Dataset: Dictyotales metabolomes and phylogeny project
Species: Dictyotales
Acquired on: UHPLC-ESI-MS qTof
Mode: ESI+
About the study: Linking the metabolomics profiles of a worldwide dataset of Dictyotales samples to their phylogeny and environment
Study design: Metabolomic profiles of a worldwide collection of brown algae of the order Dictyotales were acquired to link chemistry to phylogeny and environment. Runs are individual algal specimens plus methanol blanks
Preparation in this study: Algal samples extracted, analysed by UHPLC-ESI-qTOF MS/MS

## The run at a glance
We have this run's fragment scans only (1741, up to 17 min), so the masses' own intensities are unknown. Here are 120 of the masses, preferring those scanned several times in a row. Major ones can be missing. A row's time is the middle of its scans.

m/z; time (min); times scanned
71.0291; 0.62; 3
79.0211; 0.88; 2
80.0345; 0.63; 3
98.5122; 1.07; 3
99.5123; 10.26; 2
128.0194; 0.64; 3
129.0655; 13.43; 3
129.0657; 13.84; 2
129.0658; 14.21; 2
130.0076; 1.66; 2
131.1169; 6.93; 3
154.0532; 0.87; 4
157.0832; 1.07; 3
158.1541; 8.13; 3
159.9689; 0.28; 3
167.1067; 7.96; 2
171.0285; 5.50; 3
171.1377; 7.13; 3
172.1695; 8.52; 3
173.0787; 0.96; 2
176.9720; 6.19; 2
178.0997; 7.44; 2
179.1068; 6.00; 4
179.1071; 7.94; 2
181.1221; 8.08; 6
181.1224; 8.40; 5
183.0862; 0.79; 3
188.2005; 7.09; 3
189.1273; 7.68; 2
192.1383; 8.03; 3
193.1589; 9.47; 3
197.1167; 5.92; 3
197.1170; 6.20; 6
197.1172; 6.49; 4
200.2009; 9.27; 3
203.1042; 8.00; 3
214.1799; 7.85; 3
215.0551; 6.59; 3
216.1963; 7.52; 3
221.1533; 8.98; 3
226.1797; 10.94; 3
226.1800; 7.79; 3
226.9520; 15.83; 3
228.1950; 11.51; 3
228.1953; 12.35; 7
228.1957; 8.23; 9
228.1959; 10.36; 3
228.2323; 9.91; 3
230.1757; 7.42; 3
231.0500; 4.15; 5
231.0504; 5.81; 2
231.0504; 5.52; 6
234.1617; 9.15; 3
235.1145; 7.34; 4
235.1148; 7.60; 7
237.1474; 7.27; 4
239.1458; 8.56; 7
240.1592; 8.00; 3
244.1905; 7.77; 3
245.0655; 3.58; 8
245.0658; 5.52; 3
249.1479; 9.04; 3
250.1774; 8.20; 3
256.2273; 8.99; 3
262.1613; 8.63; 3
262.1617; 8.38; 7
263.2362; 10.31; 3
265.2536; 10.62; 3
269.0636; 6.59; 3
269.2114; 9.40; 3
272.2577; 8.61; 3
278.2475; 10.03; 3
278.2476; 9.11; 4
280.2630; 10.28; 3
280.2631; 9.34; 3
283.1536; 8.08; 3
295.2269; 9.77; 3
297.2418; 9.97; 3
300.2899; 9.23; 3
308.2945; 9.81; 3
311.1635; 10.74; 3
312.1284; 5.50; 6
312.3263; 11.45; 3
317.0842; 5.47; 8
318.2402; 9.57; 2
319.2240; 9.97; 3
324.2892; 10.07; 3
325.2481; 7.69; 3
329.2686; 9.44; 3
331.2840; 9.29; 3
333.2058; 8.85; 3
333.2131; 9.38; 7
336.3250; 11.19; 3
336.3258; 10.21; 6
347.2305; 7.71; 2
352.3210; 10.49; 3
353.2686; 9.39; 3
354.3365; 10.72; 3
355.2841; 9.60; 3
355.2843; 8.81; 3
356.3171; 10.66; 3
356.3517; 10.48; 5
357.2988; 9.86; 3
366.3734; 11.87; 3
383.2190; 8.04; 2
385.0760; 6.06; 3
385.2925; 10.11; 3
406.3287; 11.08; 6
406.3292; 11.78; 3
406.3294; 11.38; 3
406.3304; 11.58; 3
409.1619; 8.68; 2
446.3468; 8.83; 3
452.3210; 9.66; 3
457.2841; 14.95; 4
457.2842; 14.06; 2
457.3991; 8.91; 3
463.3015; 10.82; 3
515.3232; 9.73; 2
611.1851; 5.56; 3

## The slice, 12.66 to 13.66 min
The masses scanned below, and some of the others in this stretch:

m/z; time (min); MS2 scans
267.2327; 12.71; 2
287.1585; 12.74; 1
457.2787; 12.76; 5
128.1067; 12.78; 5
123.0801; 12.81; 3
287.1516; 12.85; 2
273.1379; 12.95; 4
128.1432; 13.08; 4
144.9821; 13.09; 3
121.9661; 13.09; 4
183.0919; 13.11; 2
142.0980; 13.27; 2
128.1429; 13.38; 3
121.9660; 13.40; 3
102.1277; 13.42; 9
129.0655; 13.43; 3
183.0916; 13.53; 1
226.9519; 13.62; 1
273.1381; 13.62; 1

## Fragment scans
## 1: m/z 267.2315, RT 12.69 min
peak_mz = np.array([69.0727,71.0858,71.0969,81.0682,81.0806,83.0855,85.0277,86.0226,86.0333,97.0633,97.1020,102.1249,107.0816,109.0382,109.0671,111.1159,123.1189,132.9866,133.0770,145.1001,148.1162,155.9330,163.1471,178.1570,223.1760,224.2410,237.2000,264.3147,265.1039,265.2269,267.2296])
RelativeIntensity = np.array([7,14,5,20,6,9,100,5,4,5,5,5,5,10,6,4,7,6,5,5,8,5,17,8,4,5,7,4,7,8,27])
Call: Ion formula probably C17H31O2+. (p = 0.87).
Fragment ions: 71.0858 C5H11+ (loss of C12H20O2); 83.0855 C6H11+ (loss of C11H20O2); 85.0277 C4H5O2+ (loss of C13H26); 97.1020 C7H13+ (loss of C10H18O2); 111.1159 C8H15+ (loss of C9H16O2)
Structure candidates for C17H30O2 [M+H]+, most likely first: Hydroprene, CCOC(=O)C=C(C)C=CCC(C)CCCC(C)C: 0.46; ethyl 3,7,9,10-tetramethylundeca-2,4-dienoate, CCOC(=O)C=C(C)C=CCC(C)CC(C)C(C)C: 0.08; methyl 3,7,10,11-tetramethyldodeca-2,4-dienoate, COC(=O)C=C(C)C=CCC(C)CCC(C)C(C)C: 0.03; other: 0.43

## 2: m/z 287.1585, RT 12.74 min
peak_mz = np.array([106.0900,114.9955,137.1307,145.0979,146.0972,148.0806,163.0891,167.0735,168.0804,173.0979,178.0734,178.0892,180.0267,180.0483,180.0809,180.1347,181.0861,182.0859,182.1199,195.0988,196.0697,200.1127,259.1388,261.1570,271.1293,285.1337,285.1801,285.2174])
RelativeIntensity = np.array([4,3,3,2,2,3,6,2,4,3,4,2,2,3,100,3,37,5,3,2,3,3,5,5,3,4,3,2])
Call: Ion C17H23N2S+, likely [M+H]+ of C17H22N2S; structure open. This scan alone may not settle the call. (p = 0.72).
Fragment ions: 168.0804 C12H10N+ (loss of C5H13NS); 180.0809 C13H10N+

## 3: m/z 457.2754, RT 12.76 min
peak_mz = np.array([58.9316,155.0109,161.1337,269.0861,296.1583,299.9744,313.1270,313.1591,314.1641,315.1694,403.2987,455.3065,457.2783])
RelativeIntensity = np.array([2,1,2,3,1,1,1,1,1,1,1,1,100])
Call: Ion formula probably C22H42NaO8+. This scan alone may not settle the call.

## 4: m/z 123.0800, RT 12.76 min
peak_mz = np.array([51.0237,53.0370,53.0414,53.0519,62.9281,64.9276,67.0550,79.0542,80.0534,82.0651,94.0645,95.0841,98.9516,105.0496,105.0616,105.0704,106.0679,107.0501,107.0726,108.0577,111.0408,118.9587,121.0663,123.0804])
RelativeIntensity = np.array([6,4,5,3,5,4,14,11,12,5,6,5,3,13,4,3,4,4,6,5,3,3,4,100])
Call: Ion formula C8H11O+; adduct and structure open.

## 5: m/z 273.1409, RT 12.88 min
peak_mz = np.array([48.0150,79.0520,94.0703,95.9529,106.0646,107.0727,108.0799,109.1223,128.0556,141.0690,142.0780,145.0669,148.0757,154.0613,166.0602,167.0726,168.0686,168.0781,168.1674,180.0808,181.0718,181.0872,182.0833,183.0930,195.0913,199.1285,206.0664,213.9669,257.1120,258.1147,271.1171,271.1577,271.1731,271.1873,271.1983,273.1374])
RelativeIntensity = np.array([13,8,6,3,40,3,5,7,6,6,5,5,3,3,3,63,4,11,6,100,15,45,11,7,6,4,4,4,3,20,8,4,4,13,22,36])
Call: Ion formula probably C16H21N2S+. (p = 0.54).
Fragment ions: 106.0646 C7H8N+ (loss of C9H13NS); 108.0799 C7H10N+ (loss of C9H11NS); 141.0690 C11H9+ (loss of C5H12N2S); 167.0726 C12H9N+•; 180.0808 C13H10N+; 182.0833 C12H10N2+•; 195.0913 C13H11N2+
Structure candidates for C16H20N2S [M+H]+, most likely first: 4-[3-(3-pyridin-4-ylpropylsulfanyl)propyl]pyridine, c1cc(CCCSCCCc2ccncc2)ccn1: 0.20; other: 0.80

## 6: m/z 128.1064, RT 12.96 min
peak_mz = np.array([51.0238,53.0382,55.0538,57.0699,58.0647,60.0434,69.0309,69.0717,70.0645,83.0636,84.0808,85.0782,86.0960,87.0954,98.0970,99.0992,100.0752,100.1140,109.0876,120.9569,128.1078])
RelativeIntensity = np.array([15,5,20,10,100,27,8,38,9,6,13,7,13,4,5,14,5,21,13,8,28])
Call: Ion C7H14NO+, likely [M+H]+ of C7H13NO; structure open. (p = 0.81).
Fragment ions: 51.0238 C4H3+; 53.0382 C4H5+ (loss of C3H9NO); 55.0538 C4H7+ (loss of C3H7NO); 57.0699 C4H9+ (loss of C3H5NO); 58.0647 C3H8N+ (loss of C4H6O); 60.0434 C2H6NO+ (loss of C5H8); 70.0645 C4H8N+ (loss of C3H6O); 84.0808 C5H10N+ (loss of C2H4O); 86.0960 C5H12N+ (loss of C2H2O); 98.0970 C6H12N+ (loss of CH2O); 100.0752 C5H10NO+ (loss of C2H4); 128.1078 C7H14NO+ (precursor)

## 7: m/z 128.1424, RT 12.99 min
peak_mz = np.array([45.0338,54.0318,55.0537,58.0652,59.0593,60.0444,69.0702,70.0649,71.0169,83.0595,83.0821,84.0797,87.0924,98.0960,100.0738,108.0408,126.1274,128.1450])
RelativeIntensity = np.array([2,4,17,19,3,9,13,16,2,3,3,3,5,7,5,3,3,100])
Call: Neutral losses: C3H9N to 69.0702. By mass alone: 126.1274 C8H16N+, 98.0960 C6H12N+, 70.0649 C4H8N+, 69.0702 C5H9+, 58.0652 C3H8N+, 55.0537 C4H7+. Possible markers: 70.0649 (proline immonium).

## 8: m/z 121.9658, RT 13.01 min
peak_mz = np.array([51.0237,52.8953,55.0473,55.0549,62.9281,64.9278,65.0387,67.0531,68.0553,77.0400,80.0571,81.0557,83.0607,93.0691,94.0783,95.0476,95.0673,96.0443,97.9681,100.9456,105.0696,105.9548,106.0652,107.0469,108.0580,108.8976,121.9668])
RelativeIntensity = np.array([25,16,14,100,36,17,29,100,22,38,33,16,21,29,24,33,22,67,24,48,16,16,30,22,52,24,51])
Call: No confident match or formula.

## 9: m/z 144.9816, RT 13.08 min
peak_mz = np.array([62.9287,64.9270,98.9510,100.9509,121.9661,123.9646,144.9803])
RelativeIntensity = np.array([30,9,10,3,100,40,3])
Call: Reads as inorganic or metal-containing ion. (p = 0.80)

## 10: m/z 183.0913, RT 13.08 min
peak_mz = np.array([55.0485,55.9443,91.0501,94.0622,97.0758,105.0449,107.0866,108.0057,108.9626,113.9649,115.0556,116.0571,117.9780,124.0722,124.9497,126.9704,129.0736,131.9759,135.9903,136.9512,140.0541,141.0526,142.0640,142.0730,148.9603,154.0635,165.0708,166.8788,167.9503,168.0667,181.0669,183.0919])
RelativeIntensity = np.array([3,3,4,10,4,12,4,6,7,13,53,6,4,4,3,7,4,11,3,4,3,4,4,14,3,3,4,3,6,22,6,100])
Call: Ion formula C12H11N2+; adduct and structure open.

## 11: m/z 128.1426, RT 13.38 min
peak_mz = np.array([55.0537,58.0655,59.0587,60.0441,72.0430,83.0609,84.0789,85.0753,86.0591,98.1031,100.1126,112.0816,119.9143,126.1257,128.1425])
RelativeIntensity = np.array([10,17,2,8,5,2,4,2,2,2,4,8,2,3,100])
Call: Ion C8H18N+, likely [M+H]+ of C8H17N; structure open.

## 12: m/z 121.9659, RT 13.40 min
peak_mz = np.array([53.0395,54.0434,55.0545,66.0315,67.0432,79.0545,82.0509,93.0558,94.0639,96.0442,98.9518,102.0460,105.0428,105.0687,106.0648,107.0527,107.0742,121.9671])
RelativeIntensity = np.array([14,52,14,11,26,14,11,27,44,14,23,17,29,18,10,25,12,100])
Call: Not annotated.

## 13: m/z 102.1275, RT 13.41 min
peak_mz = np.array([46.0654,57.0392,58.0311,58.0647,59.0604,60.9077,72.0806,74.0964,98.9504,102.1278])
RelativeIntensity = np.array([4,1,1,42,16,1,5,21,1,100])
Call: Likely Triethylamine, CCN(CC)CC (C6H15N, [M+H]+). (p = 0.82). Likely class: Organonitrogen compounds.
Fragment ions: 46.0654 C2H8N+ (loss of C4H8); 58.0647 C3H8N+ (loss of C3H8); 72.0806 C4H10N+ (loss of C2H6); 74.0964 C4H12N+ (loss of C2H4); 102.1278 C6H16N+ (precursor)
Structure candidates for C6H15N [M+H]+, most likely first: Triethylamine, CCN(CC)CC: 0.82; other: 0.18

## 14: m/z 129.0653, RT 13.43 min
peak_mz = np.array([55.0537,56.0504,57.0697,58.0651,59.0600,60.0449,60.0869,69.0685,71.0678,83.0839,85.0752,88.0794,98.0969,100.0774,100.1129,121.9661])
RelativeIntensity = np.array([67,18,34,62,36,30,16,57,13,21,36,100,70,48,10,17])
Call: Ion formula C5H9N2O2+; adduct and structure open. This scan alone may not settle the call.

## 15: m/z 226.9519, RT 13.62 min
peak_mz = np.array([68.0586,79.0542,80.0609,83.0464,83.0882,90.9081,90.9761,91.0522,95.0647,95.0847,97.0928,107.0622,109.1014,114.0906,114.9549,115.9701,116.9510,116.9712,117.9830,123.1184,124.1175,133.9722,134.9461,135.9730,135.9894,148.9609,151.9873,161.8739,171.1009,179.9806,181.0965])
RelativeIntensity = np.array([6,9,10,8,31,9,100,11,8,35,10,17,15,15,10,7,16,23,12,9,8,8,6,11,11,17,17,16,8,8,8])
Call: No confident match or formula.

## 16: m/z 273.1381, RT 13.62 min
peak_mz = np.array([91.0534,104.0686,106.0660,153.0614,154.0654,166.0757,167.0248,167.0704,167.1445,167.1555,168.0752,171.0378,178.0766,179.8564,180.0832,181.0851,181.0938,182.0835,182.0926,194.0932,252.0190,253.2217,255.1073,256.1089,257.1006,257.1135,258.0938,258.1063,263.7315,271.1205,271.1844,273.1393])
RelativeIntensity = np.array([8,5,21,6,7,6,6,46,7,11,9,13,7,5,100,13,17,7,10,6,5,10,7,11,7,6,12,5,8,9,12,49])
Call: Ion formula probably C19H17N2+. Much of the strong signal is not assigned to this ion.

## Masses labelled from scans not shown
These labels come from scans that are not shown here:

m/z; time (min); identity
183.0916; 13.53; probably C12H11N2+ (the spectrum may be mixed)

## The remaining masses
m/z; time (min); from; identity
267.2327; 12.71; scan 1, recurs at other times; tentatively C17H31O2+ (perhaps background, or a peak's tail)
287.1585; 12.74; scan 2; probably C17H22N2S [M+H]+
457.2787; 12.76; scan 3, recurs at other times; tentatively C22H42NaO8+ (perhaps background, or a peak's tail)
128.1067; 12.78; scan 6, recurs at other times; probably C7H13NO [M+H]+ (perhaps background, or a peak's tail)
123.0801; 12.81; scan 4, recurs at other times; probably C8H11O+ (perhaps background, or a peak's tail)
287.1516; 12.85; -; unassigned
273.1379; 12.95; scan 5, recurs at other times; tentatively C16H21N2S+ (perhaps background, or a peak's tail)
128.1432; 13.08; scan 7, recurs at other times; unassigned (perhaps background, or a peak's tail)
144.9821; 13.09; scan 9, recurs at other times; probably an inorganic or metal-containing ion (perhaps background, or a peak's tail)
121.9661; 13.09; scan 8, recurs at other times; unassigned (perhaps background, or a peak's tail)
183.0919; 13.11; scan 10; probably C12H11N2+
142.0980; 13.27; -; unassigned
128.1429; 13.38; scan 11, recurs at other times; probably C8H17N [M+H]+ (perhaps background, or a peak's tail)
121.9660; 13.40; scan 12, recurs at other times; unassigned (perhaps background, or a peak's tail)
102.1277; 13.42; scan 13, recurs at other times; likely Triethylamine, C6H15N [M+H]+, usually a lab contaminant (perhaps background, or a peak's tail)
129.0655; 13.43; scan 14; probably C5H9N2O2+
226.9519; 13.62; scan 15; unassigned
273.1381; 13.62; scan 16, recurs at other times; tentatively C19H17N2+ (the spectrum may be mixed) (perhaps background, or a peak's tail)